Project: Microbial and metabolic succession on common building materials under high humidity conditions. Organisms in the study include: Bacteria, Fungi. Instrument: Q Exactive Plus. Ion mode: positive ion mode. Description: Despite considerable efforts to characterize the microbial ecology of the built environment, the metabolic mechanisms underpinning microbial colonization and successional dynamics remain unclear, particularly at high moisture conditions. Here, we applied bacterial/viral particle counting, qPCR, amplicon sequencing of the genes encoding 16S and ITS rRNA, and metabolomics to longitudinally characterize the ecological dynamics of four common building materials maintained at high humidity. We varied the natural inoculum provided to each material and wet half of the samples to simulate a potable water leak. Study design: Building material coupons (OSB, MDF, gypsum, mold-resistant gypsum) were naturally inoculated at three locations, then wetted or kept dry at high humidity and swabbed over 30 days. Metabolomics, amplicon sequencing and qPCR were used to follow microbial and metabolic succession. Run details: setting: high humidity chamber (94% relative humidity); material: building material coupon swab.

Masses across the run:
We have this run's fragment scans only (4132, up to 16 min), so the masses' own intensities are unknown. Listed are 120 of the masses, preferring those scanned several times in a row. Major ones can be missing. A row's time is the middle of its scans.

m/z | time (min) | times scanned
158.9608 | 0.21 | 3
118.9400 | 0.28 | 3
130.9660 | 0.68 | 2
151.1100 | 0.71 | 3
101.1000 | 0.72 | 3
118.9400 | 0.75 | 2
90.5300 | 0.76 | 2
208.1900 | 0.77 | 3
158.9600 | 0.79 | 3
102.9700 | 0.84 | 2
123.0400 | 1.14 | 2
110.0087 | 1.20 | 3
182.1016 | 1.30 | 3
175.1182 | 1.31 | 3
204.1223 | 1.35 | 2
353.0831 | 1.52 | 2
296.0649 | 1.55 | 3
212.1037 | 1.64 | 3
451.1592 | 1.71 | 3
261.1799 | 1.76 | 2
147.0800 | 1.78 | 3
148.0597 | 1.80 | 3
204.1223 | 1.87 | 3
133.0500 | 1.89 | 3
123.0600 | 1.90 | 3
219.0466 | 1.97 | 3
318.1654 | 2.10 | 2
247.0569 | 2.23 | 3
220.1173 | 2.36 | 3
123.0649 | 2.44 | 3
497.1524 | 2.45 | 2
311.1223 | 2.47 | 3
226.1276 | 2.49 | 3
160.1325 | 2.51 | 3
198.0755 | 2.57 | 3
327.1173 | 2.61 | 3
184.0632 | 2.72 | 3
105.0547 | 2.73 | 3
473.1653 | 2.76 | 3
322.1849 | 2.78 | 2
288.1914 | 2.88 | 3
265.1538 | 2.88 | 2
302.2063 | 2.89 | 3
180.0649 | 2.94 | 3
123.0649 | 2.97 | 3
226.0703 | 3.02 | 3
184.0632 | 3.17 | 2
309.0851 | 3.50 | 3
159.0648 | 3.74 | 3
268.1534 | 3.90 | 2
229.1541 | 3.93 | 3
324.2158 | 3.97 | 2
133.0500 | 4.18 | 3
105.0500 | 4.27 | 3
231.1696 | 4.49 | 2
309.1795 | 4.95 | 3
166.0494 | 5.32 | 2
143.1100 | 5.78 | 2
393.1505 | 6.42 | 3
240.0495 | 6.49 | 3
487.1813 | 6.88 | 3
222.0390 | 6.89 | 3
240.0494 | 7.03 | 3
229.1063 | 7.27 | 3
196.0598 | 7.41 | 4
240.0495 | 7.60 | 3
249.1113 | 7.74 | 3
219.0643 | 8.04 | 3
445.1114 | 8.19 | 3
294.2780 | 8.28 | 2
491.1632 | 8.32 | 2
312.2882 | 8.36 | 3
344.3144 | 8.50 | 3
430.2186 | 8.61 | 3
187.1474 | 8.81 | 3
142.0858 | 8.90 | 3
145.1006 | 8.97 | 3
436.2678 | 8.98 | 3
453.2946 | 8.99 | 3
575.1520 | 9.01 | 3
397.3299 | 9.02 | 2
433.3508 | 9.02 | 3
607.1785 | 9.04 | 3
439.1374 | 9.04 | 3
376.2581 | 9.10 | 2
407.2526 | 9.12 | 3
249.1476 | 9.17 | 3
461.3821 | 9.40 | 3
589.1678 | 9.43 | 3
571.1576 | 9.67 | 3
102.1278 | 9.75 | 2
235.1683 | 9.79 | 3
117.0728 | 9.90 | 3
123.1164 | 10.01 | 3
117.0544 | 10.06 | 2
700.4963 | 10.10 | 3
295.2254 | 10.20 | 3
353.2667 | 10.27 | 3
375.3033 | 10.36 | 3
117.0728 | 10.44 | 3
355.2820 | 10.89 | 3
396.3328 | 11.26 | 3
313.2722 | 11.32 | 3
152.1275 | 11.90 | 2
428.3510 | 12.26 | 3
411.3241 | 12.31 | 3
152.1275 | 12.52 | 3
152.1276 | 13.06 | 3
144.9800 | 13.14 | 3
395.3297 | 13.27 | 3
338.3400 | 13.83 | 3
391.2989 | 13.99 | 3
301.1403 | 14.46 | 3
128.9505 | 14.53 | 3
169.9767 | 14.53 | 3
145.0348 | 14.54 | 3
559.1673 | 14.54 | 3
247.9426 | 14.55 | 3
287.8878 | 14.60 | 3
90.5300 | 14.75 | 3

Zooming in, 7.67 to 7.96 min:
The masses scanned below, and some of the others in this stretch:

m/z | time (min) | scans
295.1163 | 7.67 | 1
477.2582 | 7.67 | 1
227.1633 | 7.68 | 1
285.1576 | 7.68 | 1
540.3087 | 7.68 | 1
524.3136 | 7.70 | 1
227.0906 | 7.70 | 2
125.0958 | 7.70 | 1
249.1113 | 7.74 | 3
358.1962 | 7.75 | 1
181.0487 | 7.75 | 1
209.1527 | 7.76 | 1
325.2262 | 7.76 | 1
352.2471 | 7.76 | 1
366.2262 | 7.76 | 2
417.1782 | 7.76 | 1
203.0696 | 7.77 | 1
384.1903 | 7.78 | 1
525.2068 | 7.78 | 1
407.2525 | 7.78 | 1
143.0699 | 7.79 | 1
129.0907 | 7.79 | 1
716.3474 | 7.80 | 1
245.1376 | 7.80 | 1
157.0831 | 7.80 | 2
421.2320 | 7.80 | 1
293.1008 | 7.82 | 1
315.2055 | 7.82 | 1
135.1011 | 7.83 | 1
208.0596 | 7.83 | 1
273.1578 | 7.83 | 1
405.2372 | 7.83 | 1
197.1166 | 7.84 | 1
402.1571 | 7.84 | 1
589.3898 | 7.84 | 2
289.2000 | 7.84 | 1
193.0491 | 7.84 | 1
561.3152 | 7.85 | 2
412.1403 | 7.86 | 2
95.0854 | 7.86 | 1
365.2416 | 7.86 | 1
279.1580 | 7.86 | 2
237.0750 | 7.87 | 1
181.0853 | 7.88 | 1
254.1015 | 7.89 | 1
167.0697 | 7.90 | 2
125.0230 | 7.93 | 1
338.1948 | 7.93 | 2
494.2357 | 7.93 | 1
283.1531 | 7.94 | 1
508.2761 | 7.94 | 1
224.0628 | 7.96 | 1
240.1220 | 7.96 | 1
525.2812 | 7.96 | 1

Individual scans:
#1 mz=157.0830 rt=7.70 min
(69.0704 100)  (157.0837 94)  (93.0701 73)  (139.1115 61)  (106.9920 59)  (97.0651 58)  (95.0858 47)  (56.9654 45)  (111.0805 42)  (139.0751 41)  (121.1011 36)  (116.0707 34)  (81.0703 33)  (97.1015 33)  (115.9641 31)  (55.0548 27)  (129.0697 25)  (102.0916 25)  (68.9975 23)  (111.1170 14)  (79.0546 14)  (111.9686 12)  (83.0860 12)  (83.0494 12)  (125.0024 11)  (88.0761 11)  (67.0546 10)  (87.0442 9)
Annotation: Ion formula probably C6H14NaO3+. This scan alone may not settle the call. Some main peaks are unassigned, so the spectrum may be mixed.

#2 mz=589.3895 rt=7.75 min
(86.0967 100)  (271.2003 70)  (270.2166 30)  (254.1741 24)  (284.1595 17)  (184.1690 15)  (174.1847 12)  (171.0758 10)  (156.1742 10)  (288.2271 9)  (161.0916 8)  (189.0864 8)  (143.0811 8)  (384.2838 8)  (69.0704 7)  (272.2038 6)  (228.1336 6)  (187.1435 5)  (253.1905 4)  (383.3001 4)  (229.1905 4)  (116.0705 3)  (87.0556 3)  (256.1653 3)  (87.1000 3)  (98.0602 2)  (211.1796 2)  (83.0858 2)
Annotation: Ion C27H53N6O8+, likely [M+H]+ of C27H52N6O8; structure open. (p = 0.90)

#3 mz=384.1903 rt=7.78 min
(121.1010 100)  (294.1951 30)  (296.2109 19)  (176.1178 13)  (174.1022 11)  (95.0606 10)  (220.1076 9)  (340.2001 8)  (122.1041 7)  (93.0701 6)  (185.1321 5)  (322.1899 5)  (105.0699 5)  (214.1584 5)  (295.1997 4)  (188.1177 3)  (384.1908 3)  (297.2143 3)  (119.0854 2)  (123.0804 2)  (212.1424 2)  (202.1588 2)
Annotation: Ion formula probably C21H26N3O4+. (p = 0.65)

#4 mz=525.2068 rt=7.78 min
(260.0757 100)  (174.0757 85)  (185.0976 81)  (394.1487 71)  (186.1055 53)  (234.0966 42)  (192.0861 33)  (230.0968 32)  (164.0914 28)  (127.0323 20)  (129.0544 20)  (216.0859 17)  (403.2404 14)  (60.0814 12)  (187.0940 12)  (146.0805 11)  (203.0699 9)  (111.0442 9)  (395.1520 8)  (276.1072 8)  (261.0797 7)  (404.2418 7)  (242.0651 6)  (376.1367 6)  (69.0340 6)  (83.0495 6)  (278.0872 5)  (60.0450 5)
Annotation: Low-mass fragments fit 146.0805 C6H12NO3+, 129.0544 C6H9O3+, 111.0442 C6H7O2+, 69.0340 C4H5O+, 60.0814 C3H10N+.

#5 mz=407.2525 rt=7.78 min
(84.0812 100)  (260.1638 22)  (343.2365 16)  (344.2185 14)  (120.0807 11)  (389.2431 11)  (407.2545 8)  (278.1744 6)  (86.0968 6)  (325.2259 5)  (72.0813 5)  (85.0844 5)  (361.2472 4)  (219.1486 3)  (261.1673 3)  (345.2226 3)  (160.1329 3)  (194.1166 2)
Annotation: Ion C22H35N2O5+, likely [M+H]+ of C22H34N2O5; structure open. (p = 0.74)

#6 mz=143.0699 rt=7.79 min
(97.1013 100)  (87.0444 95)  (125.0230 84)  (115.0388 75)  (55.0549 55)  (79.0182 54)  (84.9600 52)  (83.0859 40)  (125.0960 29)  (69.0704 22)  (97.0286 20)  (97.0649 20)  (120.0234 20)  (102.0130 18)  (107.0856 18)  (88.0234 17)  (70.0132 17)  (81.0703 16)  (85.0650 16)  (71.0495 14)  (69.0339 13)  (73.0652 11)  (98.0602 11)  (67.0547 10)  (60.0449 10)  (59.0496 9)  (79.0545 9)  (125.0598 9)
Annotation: Losses from the precursor: C2H4 to 115.0388, CH2O2 to 97.0649, C2H6O to 97.0286, C2H2O3 to 69.0704. Ion C7H11O3+, likely [M+H]+ of C7H10O3; structure open. (p = 0.71)

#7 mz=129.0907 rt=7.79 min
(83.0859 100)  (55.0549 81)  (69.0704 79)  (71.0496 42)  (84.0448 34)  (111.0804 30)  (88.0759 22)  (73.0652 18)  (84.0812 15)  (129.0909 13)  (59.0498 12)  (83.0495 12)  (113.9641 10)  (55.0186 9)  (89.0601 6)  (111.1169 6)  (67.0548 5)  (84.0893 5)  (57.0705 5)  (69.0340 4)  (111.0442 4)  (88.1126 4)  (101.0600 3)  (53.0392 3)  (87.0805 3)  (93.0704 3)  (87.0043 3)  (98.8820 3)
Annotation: Losses from the precursor: H2O to 111.0804, CH2O2 to 83.0859, C2H6O to 83.0495, C2H4O2 to 69.0704. Low-mass fragments fit 84.0448 C4H6NO+, 83.0859 C6H11+, 71.0496 C4H7O+, 69.0704 C5H9+, 55.0549 C4H7+.

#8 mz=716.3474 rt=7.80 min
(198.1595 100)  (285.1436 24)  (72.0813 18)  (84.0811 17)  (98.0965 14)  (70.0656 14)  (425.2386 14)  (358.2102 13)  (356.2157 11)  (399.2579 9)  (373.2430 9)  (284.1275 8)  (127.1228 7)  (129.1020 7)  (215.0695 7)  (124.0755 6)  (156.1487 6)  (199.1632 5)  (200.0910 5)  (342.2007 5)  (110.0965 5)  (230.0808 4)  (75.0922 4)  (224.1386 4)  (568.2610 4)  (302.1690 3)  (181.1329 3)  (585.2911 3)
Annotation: Low-mass fragments fit 127.1228 C7H15N2+, 98.0965 C6H12N+, 84.0811 C5H10N+, 72.0813 C4H10N+, 70.0656 C4H8N+.

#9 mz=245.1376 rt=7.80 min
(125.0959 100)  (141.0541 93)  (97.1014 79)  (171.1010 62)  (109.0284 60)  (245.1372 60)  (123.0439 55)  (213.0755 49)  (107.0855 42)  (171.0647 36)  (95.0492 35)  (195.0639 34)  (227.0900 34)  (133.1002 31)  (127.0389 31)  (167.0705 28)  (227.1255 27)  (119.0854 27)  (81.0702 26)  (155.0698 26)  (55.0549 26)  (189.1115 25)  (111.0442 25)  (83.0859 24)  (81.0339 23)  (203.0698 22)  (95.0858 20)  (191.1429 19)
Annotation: Losses from the precursor: C6H10O5 to 83.0859. Ion formula probably C12H21O5+. (p = 0.78)

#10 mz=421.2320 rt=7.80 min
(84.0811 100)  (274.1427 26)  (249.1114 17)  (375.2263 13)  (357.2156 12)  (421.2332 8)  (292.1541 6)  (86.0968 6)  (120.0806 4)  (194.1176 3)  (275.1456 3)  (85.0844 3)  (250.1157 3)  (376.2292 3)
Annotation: Ion C22H33N2O6+, likely [M+H]+ of C22H32N2O6; structure open. (p = 0.71)

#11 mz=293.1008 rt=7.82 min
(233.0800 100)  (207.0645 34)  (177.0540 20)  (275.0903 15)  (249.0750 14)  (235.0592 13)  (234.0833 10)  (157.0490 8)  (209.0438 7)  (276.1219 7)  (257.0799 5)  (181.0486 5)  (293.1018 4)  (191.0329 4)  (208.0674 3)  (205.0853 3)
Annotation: Ion C15H17O6+, likely [M+H]+ of C15H16O6; structure open. (p = 0.94)

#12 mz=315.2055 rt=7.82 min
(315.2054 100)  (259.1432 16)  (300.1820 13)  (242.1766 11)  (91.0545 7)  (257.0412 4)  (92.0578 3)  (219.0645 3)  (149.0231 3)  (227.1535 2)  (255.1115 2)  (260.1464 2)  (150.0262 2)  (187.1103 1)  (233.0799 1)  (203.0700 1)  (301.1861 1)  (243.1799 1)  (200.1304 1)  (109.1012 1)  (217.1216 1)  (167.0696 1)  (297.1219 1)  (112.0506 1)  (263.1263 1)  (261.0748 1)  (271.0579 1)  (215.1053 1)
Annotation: Losses from the precursor: C4H8 to 259.1432. Ion formula probably C19H27N2O2+. (p = 0.65)

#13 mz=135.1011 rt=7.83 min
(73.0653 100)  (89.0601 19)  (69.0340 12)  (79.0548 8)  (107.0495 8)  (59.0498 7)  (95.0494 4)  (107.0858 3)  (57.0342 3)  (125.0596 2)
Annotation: Losses from the precursor: C2H6O to 89.0601. [M+H]+ of C6H14O3, probably 2-(2-Ethoxyethoxy)ethanol, CCOCCOCCO. (p = 0.77). Likely class: Organooxygen compounds.
Ranked candidates for C6H14O3 [M+H]+:
  2-(2-Ethoxyethoxy)ethanol, CCOCCOCCO 0.77
  other 0.23

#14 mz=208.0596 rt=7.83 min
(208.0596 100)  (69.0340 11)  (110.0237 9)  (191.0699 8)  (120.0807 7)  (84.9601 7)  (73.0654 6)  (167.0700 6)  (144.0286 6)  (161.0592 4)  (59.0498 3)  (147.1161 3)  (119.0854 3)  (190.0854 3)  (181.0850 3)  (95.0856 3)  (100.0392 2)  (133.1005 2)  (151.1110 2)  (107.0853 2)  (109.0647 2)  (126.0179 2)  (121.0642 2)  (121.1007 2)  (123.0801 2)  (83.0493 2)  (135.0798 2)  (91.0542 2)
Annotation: Ion formula probably C10H10NO4+.

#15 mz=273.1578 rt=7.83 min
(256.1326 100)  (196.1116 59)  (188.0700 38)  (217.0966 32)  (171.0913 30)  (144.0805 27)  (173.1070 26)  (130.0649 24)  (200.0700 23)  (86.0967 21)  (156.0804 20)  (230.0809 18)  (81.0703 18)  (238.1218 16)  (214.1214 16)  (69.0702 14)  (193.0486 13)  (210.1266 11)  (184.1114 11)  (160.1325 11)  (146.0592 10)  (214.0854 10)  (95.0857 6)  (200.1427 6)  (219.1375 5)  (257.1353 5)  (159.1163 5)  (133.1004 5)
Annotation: Ion C16H21N2O2+, likely [M+H]+ of C16H20N2O2; structure open. (p = 0.94).
Ranked candidates for C16H20N2O2 [M+H]+:
  CC(C)=CCc1cccc2[nH]cc(CC(N)C(=O)O)c12 0.35
  7-(3-methylbut-2-enyl)-tryptophan, CC(C)=CCc1cccc2c(CC(N)C(=O)O)c[nH]c12 0.11
  CC(C)=CCc1[nH]c2ccccc2c1CC(N)C(=O)O 0.04
  other 0.50

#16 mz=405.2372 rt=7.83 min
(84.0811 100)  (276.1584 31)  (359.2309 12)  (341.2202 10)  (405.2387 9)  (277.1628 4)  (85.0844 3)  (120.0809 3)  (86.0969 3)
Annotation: Ion formula probably C22H33N2O5+. (p = 0.78) Likely class: Carboxylic acids and derivatives.

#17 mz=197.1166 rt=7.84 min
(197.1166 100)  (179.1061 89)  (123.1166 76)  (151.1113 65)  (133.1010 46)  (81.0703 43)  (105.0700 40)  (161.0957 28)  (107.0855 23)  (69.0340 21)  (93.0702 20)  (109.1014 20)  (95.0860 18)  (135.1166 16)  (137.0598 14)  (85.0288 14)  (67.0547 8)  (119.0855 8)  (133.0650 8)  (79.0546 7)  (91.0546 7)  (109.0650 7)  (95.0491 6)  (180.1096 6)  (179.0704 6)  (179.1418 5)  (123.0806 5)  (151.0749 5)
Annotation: Ion C11H17O3+, likely [M+H]+ of C11H16O3; structure open. (p = 0.73)

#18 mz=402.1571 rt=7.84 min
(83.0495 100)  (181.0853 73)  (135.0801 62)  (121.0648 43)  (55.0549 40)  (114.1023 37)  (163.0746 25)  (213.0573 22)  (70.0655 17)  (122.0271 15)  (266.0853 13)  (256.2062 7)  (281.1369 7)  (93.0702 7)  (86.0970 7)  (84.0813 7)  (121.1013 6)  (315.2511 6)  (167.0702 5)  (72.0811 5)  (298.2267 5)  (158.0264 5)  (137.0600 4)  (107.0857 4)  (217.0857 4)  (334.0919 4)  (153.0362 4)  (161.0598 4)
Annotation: Ion C18H28NO7S+, likely [M+H]+ of C18H27NO7S; structure open. (p = 0.89) Likely class: Carboxylic acids and derivatives.

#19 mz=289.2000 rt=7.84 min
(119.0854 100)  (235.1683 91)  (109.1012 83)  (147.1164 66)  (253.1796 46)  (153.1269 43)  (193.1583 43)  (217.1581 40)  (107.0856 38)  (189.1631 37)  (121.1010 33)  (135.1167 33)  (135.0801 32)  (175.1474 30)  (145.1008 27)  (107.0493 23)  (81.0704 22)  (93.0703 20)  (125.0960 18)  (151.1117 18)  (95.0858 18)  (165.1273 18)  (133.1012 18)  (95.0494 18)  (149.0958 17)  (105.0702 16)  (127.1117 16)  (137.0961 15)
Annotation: Ion C15H29O5+, likely [M+H]+ of C15H28O5; structure open. (p = 0.94)

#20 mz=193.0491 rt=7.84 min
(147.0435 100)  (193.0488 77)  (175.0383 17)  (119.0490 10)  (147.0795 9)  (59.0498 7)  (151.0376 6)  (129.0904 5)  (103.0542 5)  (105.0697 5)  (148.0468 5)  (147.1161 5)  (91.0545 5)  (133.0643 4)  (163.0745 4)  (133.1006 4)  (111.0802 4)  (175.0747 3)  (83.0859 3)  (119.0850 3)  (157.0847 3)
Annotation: Losses from the precursor: H2O to 175.0383, CH2O2 to 147.0435, C2H2O3 to 119.0490. Ion C10H9O4+, likely [M+H]+ of C10H8O4; structure open. (p = 0.79)

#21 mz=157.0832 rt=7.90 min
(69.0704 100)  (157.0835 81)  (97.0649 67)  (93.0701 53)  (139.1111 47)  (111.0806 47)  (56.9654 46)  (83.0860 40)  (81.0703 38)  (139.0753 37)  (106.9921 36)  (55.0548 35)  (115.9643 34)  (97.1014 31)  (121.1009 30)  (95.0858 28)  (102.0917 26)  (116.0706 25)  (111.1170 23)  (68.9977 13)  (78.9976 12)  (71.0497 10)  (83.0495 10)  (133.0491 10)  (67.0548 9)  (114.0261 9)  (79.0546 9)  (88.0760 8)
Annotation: Ion formula probably C6H14NaO3+. This scan alone may not settle the call.

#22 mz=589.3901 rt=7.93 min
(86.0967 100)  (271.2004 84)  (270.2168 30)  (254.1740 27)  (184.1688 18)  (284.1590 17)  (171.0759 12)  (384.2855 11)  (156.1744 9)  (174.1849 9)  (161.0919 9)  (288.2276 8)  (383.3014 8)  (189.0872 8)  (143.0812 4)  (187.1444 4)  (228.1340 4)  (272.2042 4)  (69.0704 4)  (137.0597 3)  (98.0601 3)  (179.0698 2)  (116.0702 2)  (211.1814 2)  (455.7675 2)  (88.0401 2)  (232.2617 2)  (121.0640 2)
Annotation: Ion C27H53N6O8+, likely [M+H]+ of C27H52N6O8; structure open. (p = 0.90)

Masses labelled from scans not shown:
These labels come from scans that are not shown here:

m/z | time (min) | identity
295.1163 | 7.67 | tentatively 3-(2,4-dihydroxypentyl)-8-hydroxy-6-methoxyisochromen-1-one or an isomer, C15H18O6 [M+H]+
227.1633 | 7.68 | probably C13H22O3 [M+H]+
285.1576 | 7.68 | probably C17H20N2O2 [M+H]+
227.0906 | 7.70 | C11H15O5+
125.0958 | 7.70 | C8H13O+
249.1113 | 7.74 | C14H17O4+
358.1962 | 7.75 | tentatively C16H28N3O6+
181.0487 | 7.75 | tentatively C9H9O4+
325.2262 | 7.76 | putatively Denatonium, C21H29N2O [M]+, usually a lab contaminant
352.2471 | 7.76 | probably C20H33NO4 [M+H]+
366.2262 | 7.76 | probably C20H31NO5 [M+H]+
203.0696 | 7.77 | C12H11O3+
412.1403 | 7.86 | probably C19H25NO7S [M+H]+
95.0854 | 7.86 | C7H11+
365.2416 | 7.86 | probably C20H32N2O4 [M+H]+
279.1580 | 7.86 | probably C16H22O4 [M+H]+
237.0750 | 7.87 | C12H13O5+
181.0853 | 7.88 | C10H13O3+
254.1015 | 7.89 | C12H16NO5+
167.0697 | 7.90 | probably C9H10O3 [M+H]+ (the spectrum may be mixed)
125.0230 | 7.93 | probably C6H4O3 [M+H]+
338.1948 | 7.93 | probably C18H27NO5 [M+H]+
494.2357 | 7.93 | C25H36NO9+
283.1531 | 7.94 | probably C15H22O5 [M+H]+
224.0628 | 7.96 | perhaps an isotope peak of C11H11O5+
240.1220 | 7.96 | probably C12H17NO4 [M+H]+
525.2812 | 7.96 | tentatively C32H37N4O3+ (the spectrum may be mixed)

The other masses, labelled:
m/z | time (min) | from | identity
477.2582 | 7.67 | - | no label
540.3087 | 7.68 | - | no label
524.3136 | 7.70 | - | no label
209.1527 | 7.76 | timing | probably [M+H-H2O]+ of the molecule that gives 227.1633 (C13H22O3)
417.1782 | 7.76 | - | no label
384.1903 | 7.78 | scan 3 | tentatively C21H26N3O4+
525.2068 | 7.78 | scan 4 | no label
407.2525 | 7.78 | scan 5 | probably C22H34N2O5 [M+H]+
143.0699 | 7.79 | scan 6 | probably C7H10O3 [M+H]+
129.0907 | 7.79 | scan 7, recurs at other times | no label (perhaps background, or a peak's tail)
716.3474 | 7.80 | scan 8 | no label
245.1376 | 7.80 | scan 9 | tentatively C12H21O5+
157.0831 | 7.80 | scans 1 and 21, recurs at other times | tentatively C6H14NaO3+ (the spectrum may be mixed) (perhaps background, or a peak's tail)
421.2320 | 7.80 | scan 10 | probably C22H32N2O6 [M+H]+
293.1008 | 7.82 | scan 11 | probably C15H16O6 [M+H]+
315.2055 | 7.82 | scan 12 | tentatively C19H27N2O2+
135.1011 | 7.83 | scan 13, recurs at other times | likely 2-(2-Ethoxyethoxy)ethanol, C6H14O3 [M+H]+, usually a lab contaminant (perhaps background, or a peak's tail)
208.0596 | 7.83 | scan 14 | tentatively C10H10NO4+
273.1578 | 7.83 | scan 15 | probably C16H20N2O2 [M+H]+
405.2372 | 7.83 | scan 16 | tentatively C22H33N2O5+
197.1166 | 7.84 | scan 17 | probably C11H16O3 [M+H]+
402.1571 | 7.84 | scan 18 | probably C18H27NO7S [M+H]+
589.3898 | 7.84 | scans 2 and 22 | probably C27H52N6O8 [M+H]+
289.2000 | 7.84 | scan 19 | probably C15H28O5 [M+H]+
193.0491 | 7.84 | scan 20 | probably C10H8O4 [M+H]+
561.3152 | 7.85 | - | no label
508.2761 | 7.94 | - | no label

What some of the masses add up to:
- At 7.68 min, 2 masses probably come from one molecule, C13H22O3: 227.1633 [M+H]+ and 209.1527 [M+H-H2O]+.